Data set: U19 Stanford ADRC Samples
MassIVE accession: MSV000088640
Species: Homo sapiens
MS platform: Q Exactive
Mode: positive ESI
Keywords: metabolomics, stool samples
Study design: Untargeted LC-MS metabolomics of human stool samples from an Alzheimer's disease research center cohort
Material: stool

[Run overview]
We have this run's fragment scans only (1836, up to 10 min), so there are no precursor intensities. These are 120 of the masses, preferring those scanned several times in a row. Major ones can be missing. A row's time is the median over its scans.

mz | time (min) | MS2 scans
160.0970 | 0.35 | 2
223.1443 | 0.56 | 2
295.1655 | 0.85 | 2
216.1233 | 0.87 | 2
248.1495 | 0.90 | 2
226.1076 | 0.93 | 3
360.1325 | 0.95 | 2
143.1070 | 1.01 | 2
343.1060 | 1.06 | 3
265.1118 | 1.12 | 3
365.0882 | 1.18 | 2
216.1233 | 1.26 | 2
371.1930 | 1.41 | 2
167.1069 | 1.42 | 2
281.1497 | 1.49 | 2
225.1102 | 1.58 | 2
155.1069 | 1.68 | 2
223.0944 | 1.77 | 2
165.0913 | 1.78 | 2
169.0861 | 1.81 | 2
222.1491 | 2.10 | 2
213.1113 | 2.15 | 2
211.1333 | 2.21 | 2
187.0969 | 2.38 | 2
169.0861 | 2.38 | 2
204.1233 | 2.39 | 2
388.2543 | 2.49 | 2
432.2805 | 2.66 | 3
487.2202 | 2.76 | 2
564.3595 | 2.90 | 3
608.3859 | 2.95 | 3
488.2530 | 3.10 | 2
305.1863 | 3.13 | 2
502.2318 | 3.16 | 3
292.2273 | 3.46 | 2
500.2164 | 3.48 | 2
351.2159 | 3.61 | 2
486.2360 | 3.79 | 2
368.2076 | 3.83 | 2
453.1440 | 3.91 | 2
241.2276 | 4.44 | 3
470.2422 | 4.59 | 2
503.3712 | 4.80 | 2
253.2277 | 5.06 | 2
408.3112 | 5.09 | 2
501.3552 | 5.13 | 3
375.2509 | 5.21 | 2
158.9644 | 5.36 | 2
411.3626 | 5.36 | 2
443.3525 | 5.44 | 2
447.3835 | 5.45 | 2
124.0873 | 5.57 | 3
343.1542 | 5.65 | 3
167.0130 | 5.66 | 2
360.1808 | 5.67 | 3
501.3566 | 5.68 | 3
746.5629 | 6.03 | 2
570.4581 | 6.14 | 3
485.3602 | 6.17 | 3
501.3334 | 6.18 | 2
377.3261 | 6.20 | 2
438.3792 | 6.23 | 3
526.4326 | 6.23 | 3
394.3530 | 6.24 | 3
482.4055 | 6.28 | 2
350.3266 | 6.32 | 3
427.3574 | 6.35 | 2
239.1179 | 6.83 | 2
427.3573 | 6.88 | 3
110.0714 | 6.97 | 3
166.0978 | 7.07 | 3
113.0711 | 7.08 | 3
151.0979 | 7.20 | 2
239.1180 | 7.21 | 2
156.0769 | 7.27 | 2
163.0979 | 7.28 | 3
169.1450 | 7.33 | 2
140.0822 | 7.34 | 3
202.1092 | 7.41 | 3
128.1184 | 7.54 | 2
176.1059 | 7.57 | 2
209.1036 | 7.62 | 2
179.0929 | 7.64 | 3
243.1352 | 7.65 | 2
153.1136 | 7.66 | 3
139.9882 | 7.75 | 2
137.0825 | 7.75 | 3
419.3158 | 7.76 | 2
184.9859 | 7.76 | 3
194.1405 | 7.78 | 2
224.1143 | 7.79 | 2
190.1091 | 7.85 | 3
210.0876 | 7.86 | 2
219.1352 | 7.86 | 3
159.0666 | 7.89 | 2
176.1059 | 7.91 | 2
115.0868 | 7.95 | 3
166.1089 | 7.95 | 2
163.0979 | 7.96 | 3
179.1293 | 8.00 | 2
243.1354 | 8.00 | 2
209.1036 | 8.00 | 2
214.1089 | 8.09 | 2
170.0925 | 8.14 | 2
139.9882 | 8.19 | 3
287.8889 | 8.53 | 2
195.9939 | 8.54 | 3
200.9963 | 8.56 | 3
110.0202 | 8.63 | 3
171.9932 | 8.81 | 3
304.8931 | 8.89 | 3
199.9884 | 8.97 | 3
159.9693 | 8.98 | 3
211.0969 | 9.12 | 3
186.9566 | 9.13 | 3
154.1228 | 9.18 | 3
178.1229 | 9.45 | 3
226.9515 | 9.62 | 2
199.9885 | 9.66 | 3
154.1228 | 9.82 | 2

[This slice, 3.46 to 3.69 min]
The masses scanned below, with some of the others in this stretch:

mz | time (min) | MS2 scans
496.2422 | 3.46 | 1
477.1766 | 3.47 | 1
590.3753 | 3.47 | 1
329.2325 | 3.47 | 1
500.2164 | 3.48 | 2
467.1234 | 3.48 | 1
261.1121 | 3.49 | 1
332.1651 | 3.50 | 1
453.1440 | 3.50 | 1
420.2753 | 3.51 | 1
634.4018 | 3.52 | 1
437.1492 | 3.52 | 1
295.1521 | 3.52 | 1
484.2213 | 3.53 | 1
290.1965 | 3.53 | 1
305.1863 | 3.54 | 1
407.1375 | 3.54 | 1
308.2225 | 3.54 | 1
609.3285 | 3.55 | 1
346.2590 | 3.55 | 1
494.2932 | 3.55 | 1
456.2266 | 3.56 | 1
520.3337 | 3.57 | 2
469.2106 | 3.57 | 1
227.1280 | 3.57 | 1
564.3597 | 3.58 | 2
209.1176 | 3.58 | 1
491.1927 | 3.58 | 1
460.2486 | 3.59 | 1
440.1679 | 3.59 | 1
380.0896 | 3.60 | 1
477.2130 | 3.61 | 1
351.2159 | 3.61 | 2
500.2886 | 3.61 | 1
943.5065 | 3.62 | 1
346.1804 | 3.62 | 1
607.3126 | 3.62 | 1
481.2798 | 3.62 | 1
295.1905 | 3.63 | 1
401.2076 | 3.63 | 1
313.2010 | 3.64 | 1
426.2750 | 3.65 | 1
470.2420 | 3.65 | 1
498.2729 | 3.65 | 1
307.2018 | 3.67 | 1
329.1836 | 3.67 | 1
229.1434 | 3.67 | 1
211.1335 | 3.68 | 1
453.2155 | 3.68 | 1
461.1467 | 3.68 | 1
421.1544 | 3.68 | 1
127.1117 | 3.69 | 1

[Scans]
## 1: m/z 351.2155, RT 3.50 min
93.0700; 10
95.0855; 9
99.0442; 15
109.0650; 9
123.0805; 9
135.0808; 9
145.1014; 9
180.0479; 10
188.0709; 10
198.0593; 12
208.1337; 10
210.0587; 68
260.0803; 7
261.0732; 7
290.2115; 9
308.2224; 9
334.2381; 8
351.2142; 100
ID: Small ions: 145.1014 C11H13+, 135.0808 C9H11O+, 123.0805 C8H11O+, 109.0650 C7H9O+, 99.0442 C5H7O2+, 95.0855 C7H11+, 93.0700 C7H9+.

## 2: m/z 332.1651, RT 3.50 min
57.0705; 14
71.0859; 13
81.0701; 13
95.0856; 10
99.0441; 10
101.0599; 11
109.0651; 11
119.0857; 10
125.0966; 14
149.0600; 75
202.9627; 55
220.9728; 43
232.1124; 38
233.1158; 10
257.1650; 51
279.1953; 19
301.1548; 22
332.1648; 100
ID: Small ions: 125.0966 C8H13O+, 119.0857 C9H11+, 109.0651 C7H9O+, 101.0599 C5H9O2+, 99.0441 C5H7O2+, 95.0856 C7H11+, 81.0701 C6H9+, 71.0859 C5H11+, 57.0705 C4H9+.

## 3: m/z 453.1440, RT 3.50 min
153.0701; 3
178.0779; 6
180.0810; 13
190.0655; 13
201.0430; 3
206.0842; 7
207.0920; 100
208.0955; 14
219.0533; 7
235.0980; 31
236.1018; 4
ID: Ion formula C22H22ClN6O3+; adduct and structure open. Estimated probability 0.93.
Assigned peaks: m/z 180.0810 C13H10N+ | m/z 190.0655 C14H8N+ | m/z 207.0920 C14H11N2+ | m/z 219.0533 C8H12ClN2O3+ | m/z 235.0980 C14H11N4+

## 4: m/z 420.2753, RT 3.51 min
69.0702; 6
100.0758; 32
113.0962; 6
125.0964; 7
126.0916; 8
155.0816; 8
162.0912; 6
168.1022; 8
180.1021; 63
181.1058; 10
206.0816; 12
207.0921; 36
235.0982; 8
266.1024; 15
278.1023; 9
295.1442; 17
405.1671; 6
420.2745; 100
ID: Small ions: 162.0912 C10H12NO+, 155.0816 C7H11N2O2+, 126.0916 C7H12NO+, 125.0964 C8H13O+, 113.0962 C7H13O+, 100.0758 C5H10NO+, 69.0702 C5H9+.

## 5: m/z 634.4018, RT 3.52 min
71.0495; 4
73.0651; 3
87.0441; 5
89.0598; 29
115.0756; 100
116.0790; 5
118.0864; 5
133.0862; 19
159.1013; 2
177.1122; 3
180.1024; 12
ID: Likely formula C28H56O14 ([M+NH4]+, ion C28H60NO14+). Estimated probability 0.96.
Assigned peaks: m/z 87.0441 C4H7O2+ | m/z 89.0598 C4H9O2+ | m/z 115.0756 C6H11O2+ | m/z 133.0862 C6H13O3+ | m/z 180.1024 C10H14NO2+
Structure candidates for C28H56O14 [M+NH4]+, most likely first: CCCC(=O)OCCOCCOCCOCCOCCOCCOCCOCCOCCOCCOCCOCCO: 0.48 | CC(C)C(=O)OCCOCCOCCOCCOCCOCCOCCOCCOCCOCCOCCOCCO (in silico): 0.04 | none of these: 0.48

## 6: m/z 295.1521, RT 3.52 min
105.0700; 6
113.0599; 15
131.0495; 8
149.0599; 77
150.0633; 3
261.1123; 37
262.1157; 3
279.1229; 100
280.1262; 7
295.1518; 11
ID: Tentative composition C14H24NaO5+. Another ion of the same compound would help confirm this.

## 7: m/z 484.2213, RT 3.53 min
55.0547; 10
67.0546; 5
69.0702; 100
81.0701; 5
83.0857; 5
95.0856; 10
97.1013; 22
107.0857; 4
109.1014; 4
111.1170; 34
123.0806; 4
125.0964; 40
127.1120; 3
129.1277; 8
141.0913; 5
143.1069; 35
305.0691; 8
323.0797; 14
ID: Ranked ion formulas (unconfirmed): C20H38NO10S+ 0.46. Small ions: 143.1069 C8H15O2+, 141.0913 C8H13O2+, 129.1277 C8H17O+, 125.0964 C8H13O+, 111.1170 C8H15+, 97.1013 C7H13+, 95.0856 C7H11+, 83.0857 C6H11+, 69.0702 C5H9+, 55.0547 C4H7+.

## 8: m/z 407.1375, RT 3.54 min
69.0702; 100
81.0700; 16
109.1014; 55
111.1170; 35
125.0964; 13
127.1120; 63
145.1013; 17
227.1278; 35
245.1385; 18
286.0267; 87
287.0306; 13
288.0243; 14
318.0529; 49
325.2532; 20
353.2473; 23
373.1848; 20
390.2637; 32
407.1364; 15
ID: [M+H]+ of C20H23ClN2O5, probably Amlodipine metabolite M9, CCOC(=O)c1c(COCCN)nc(C)c(C(=O)OC)c1-c1ccccc1Cl. Estimated probability 0.83.
Assigned peaks: m/z 69.0702 C5H9+ | m/z 81.0700 C6H9+ | m/z 109.1014 C8H13+ | m/z 111.1170 C8H15+ | m/z 125.0964 C8H13O+ | m/z 127.1120 C8H15O+ | m/z 145.1013 C11H13+ | m/z 227.1278 C12H19O4+ | m/z 245.1385 C12H21O5+ | m/z 318.0529 C16H13ClNO4+ | m/z 407.1364 precursor
Structure candidates for C20H23ClN2O5 [M+H]+, most likely first: Amlodipine metabolite M9, CCOC(=O)c1c(COCCN)nc(C)c(C(=O)OC)c1-c1ccccc1Cl: 0.83 | none of these: 0.17

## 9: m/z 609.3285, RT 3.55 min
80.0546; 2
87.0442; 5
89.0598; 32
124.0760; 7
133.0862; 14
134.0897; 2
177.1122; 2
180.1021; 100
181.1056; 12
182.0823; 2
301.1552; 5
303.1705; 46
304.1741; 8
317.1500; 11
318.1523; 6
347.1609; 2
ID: Tentative composition C33H45N4O7+. Estimated probability 0.87. Likely class: Tetrapyrroles and derivatives.
Assigned peaks: m/z 87.0442 C4H7O2+ | m/z 124.0760 C7H10NO+ | m/z 180.1021 C10H14NO2+ | m/z 301.1552 C17H21N2O3+ | m/z 303.1705 C17H23N2O3+ | m/z 317.1500 C17H21N2O4+

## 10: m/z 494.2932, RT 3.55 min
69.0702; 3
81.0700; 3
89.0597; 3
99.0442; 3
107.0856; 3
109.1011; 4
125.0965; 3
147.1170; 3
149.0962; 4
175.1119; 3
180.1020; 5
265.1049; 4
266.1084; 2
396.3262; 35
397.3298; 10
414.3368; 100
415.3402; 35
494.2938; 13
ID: Likely formula C27H43NO5S ([M+H]+, ion C27H44NO5S+). Estimated probability 0.78.
Assigned peaks: m/z 109.1011 C8H13+ | m/z 149.0962 C10H13O+ | m/z 180.1020 C10H14NO2+ | m/z 265.1049 C18H17S+ | m/z 396.3262 C27H42NO+ | m/z 414.3368 C27H44NO2+ | m/z 494.2938 precursor

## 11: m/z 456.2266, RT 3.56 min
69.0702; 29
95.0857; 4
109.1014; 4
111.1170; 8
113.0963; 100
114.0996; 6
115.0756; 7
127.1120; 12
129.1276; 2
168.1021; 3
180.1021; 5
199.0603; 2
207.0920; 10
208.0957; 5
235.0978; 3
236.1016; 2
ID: Small ions: 127.1120 C8H15O+, 115.0756 C6H11O2+, 113.0963 C7H13O+, 111.1170 C8H15+, 69.0702 C5H9+.

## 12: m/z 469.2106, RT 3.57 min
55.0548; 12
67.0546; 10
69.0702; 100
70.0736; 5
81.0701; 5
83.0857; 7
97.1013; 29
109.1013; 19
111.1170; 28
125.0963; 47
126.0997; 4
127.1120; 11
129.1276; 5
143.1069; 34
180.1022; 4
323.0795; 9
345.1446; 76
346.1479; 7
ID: Tentative composition C20H37O10S+. Another ion of the same compound would help confirm this. Estimated probability 0.76.
Assigned peaks: m/z 55.0548 C4H7+ | m/z 67.0546 C5H7+ | m/z 69.0702 C5H9+ | m/z 81.0701 C6H9+ | m/z 83.0857 C6H11+ | m/z 97.1013 C7H13+ | m/z 109.1013 C8H13+ | m/z 111.1170 C8H15+ | m/z 125.0963 C8H13O+ | m/z 127.1120 C8H15O+ | m/z 129.1276 C8H17O+ | m/z 143.1069 C8H15O2+ | m/z 323.0795 C12H19O8S+

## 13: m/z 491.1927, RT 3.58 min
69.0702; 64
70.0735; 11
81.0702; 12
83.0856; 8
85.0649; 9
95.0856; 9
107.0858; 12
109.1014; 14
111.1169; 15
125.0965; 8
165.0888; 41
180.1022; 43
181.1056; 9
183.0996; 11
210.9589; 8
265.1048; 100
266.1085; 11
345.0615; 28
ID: Tentative composition C20H36NaO10S+. Estimated probability 0.77.
Assigned peaks: m/z 69.0702 C5H9+ | m/z 81.0702 C6H9+ | m/z 83.0856 C6H11+ | m/z 85.0649 C5H9O+ | m/z 95.0856 C7H11+ | m/z 107.0858 C8H11+ | m/z 109.1014 C8H13+ | m/z 111.1169 C8H15+ | m/z 125.0965 C8H13O+ | m/z 165.0888 C8H14NaO2+ | m/z 183.0996 C8H16NaO3+ | m/z 345.0615 C12H18NaO8S+

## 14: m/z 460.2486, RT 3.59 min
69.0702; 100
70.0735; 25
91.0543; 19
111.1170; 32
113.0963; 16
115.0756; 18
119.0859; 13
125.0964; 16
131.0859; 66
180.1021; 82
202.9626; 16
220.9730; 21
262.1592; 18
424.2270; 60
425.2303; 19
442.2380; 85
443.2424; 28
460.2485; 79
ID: The ion is best explained as C29H34NO4+.
Assigned peaks: m/z 69.0702 C5H9+ | m/z 91.0543 C7H7+ | m/z 111.1170 C8H15+ | m/z 113.0963 C7H13O+ | m/z 115.0756 C6H11O2+ | m/z 119.0859 C9H11+ | m/z 125.0964 C8H13O+ | m/z 131.0859 C10H11+ | m/z 180.1021 C10H14NO2+ | m/z 262.1592 C19H20N+ | m/z 424.2270 C29H30NO2+ | m/z 442.2380 C29H32NO3+ | m/z 460.2485 precursor

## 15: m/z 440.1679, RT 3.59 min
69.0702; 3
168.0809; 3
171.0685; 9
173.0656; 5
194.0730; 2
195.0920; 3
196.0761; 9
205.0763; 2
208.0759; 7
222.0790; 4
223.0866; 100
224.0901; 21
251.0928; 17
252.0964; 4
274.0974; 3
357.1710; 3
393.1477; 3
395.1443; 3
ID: Unknown.

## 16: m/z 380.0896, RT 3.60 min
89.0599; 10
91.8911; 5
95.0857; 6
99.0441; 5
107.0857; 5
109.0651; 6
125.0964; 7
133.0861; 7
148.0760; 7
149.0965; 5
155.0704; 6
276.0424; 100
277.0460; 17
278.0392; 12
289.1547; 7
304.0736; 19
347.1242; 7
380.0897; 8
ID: Tentative composition C18H19ClNO6+. Estimated probability 0.60.
Assigned peaks: m/z 89.0599 C4H9O2+ | m/z 95.0857 C7H11+ | m/z 99.0441 C5H7O2+ | m/z 107.0857 C8H11+ | m/z 109.0651 C7H9O+ | m/z 125.0964 C8H13O+ | m/z 133.0861 C6H13O3+ | m/z 148.0760 C9H10NO+ | m/z 149.0965 C10H13O+ | m/z 155.0704 C8H11O3+ | m/z 276.0424 C14H11ClNO3+ | m/z 304.0736 C16H15ClNO3+ | m/z 380.0897 precursor
Structure candidates for C18H18ClNO6 [M+H]+, most likely first: CC1CC2OC2C=CC=CC(=NO)Cc2c(Cl)c(O)cc(O)c2C(=O)O1: 0.16 | CCOC(=O)c1c(-c2cccc(O)c2Cl)cc(C)nc1COCC(=O)O (in silico): 0.05 | CCOC(=O)c1c(-c2cc(O)ccc2Cl)cc(C)nc1COCC(=O)O (in silico): 0.04 | none of these: 0.75

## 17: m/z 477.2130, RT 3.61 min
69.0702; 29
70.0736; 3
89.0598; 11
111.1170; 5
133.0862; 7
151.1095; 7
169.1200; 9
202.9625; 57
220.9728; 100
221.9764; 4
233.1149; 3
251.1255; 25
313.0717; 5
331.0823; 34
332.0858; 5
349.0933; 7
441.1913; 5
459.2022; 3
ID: Likely formula C20H38O9S ([M+Na]+, ion C20H38NaO9S+). Estimated probability 0.86. Likely class: Fatty Acyls.
Assigned peaks: m/z 69.0702 C5H9+ | m/z 89.0598 C4H9O2+ | m/z 111.1170 C8H15+ | m/z 133.0862 C6H13O3+ | m/z 151.1095 C8H16NaO+ | m/z 169.1200 C8H18NaO2+ | m/z 202.9625 C4H4NaO6S+ | m/z 220.9728 C4H6NaO7S+ | m/z 251.1255 C12H20NaO4+ | m/z 331.0823 C12H20NaO7S+ | m/z 349.0933 C12H22NaO8S+

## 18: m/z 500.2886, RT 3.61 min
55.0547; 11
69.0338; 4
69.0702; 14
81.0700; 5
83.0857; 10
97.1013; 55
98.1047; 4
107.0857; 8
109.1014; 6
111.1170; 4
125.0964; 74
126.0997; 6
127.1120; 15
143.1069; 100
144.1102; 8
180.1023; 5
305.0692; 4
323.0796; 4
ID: Ranked ion formulas (unconfirmed): C22H46NO9S+ 0.31. Small ions: 143.1069 C8H15O2+, 127.1120 C8H15O+, 125.0964 C8H13O+, 109.1014 C8H13+, 107.0857 C8H11+, 97.1013 C7H13+, 83.0857 C6H11+, 69.0702 C5H9+, 55.0547 C4H7+.

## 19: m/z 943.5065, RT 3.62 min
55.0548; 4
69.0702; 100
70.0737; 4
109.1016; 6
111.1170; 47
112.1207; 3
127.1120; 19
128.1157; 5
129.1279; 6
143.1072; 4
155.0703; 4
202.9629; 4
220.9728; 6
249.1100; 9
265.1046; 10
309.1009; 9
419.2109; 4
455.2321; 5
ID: Small ions: 129.1279 C8H17O+, 127.1120 C8H15O+, 111.1170 C8H15+, 109.1016 C8H13+, 69.0702 C5H9+.

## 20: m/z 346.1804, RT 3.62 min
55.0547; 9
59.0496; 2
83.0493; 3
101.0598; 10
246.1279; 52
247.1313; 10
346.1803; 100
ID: Tentative composition C23H24NO2+. Estimated probability 0.66.
Assigned peaks: m/z 55.0547 C4H7+ | m/z 83.0493 C5H7O+ | m/z 101.0598 C5H9O2+ | m/z 246.1279 C18H16N+ | m/z 346.1803 precursor

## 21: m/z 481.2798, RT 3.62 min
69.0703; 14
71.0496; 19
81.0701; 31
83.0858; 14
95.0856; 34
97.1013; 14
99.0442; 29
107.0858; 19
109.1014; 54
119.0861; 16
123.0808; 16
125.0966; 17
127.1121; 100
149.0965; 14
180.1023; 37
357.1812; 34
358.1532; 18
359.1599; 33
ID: Likely formula C26H40O8 ([M+H]+, ion C26H41O8+). A better scan would help confirm this. Estimated probability 0.76.
Assigned peaks: m/z 69.0703 C5H9+ | m/z 71.0496 C4H7O+ | m/z 81.0701 C6H9+ | m/z 83.0858 C6H11+ | m/z 95.0856 C7H11+ | m/z 97.1013 C7H13+ | m/z 99.0442 C5H7O2+ | m/z 107.0858 C8H11+ | m/z 109.1014 C8H13+ | m/z 119.0861 C9H11+ | m/z 123.0808 C8H11O+ | m/z 125.0966 C8H13O+ | m/z 127.1121 C8H15O+ | m/z 149.0965 C10H13O+

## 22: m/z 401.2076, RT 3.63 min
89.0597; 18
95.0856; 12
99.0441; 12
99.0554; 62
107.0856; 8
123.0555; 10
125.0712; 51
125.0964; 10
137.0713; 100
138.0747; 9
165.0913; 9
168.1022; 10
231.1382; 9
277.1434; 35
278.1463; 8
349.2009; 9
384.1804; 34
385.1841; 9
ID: Ion formula C22H29N2O5+; adduct and structure open. Estimated probability 0.94.
Assigned peaks: m/z 95.0856 C7H11+ | m/z 99.0441 C5H7O2+ | m/z 99.0554 C4H7N2O+ | m/z 107.0856 C8H11+ | m/z 123.0555 C6H7N2O+ | m/z 125.0712 C6H9N2O+ | m/z 125.0964 C8H13O+ | m/z 137.0713 C7H9N2O+ | m/z 165.0913 C10H13O2+ | m/z 168.1022 C9H14NO2+ | m/z 231.1382 C15H19O2+ | m/z 277.1434 C16H21O4+ | m/z 384.1804 C22H26NO5+

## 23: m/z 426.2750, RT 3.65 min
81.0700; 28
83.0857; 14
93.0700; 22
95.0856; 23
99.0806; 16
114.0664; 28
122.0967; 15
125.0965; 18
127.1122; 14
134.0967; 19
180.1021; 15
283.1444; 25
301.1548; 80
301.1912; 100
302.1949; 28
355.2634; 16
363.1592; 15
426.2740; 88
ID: Ranked ion formulas (unconfirmed): C25H36N3O3+ 0.53. The first would be C25H35N3O3 as [M+H]+. Assuming C25H36N3O3+: assigned ions: 355.2634 C24H35O2+, 301.1912 C18H25N2O2+, 301.1548 C17H21N2O3+, 283.1444 C17H19N2O2+, 180.1021 C10H14NO2+, 134.0967 C9H12N+, 127.1122 C8H15O+, 125.0965 C8H13O+, 122.0967 C8H12N+, 114.0664 C4H8N3O+, 99.0806 C6H11O+, 95.0856 C7H11+, 93.0700 C7H9+, 83.0857 C6H11+, 81.0700 C6H9+.

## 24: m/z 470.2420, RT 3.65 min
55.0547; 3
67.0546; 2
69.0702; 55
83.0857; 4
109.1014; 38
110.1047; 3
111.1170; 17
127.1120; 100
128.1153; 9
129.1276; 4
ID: Ranked ion formulas (unconfirmed): C20H40NO9S+ 0.29. Small ions: 127.1120 C8H15O+, 111.1170 C8H15+, 109.1014 C8H13+, 69.0702 C5H9+.

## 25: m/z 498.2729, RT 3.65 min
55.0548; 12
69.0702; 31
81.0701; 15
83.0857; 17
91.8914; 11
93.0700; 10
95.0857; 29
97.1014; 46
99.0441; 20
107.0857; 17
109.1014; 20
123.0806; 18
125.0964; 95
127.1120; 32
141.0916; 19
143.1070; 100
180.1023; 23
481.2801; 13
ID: Ranked ion formulas (unconfirmed): C22H44NO9S+ 0.12. Small ions: 143.1070 C8H15O2+, 141.0916 C8H13O2+, 127.1120 C8H15O+, 125.0964 C8H13O+, 123.0806 C8H11O+, 109.1014 C8H13+, 107.0857 C8H11+, 99.0441 C5H7O2+, 97.1014 C7H13+, 95.0857 C7H11+, 93.0700 C7H9+, 83.0857 C6H11+, 81.0701 C6H9+, 69.0702 C5H9+, 55.0548 C4H7+.

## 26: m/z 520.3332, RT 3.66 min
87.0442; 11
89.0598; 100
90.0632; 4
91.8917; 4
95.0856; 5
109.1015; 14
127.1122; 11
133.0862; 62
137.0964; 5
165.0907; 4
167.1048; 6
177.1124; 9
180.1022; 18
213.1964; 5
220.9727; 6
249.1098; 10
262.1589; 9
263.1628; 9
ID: [M+NH4]+ of C22H46O12, probably undecaethylene glycol, OCCOCCOCCOCCOCCOCCOCCOCCOCCOCCOCCO. Estimated probability 0.73.
Assigned peaks: m/z 87.0442 C4H7O2+ | m/z 89.0598 C4H9O2+ | m/z 95.0856 C7H11+ | m/z 109.1015 C8H13+ | m/z 127.1122 C8H15O+ | m/z 133.0862 C6H13O3+ | m/z 137.0964 C9H13O+ | m/z 165.0907 C10H13O2+ | m/z 177.1124 C8H17O4+ | m/z 180.1022 C10H14NO2+ | m/z 262.1589 C19H20N+
Structure candidates for C22H46O12 [M+NH4]+, most likely first: undecaethylene glycol, OCCOCCOCCOCCOCCOCCOCCOCCOCCOCCOCCO: 0.73 | none of these: 0.27

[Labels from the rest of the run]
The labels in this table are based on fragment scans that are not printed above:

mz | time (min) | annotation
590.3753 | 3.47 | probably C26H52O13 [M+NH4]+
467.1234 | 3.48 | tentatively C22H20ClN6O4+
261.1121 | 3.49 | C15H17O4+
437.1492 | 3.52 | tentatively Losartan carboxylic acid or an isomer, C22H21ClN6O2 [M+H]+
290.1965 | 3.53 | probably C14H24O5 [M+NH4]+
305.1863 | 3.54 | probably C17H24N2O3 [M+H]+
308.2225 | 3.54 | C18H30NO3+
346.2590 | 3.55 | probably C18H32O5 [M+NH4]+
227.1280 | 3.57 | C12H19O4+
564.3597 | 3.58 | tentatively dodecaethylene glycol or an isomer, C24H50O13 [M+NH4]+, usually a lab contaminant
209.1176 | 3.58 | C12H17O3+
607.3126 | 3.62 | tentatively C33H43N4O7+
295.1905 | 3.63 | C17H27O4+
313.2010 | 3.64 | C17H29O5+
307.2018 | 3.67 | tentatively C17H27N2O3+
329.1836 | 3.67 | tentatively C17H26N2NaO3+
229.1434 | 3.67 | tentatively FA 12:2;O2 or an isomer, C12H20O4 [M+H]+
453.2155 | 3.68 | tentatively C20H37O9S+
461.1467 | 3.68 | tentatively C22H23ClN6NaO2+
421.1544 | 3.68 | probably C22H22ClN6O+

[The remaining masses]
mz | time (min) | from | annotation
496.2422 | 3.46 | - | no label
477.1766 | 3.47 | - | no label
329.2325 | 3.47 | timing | probably [M+H]+ of the molecule that gives 346.2590 (C18H32O5)
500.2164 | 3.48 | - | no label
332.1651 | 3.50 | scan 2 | no label
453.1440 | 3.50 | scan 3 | C22H22ClN6O3+
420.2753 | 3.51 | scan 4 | no label
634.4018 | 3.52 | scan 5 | probably C28H56O14 [M+NH4]+
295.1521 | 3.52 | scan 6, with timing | probably [M+Na]+ of the molecule that gives 290.1965 (C14H24O5)
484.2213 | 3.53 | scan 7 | no label
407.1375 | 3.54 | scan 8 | likely Amlodipine metabolite M9, C20H23ClN2O5 [M+H]+
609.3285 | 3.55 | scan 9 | tentatively C33H45N4O7+
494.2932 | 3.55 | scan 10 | probably C27H43NO5S [M+H]+
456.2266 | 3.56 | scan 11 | no label
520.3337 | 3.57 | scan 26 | likely undecaethylene glycol, C22H46O12 [M+NH4]+, usually a lab contaminant
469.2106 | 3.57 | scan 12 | tentatively C20H37O10S+
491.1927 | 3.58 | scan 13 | tentatively C20H36NaO10S+
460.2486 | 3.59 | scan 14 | C29H34NO4+
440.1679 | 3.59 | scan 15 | no label
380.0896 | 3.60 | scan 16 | tentatively C18H19ClNO6+
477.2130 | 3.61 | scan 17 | probably C20H38O9S [M+Na]+
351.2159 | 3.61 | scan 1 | no label
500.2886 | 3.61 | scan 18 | no label
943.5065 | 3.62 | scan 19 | no label
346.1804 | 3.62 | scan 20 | tentatively C23H24NO2+
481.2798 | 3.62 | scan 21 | probably C26H40O8 [M+H]+
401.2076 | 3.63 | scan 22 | C22H29N2O5+
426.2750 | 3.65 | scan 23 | no label
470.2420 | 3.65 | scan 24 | no label
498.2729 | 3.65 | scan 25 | no label
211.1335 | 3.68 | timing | probably [M+H-H2O]+ of the molecule that gives 229.1434 (tentatively FA 12:2;O2 or an isomer)
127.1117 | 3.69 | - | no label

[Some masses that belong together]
- At 3.53 min, 2 masses probably come from one molecule, C14H24O5: 290.1965 [M+NH4]+ and 295.1521 [M+Na]+.
- At 3.55 min, 2 masses probably come from one molecule, C18H32O5: 346.2590 [M+NH4]+ and 329.2325 [M+H]+.
- At 3.67 min, 2 masses probably come from one molecule, tentatively FA 12:2;O2 or an isomer (C12H20O4): 229.1434 [M+H]+ and 211.1335 [M+H-H2O]+.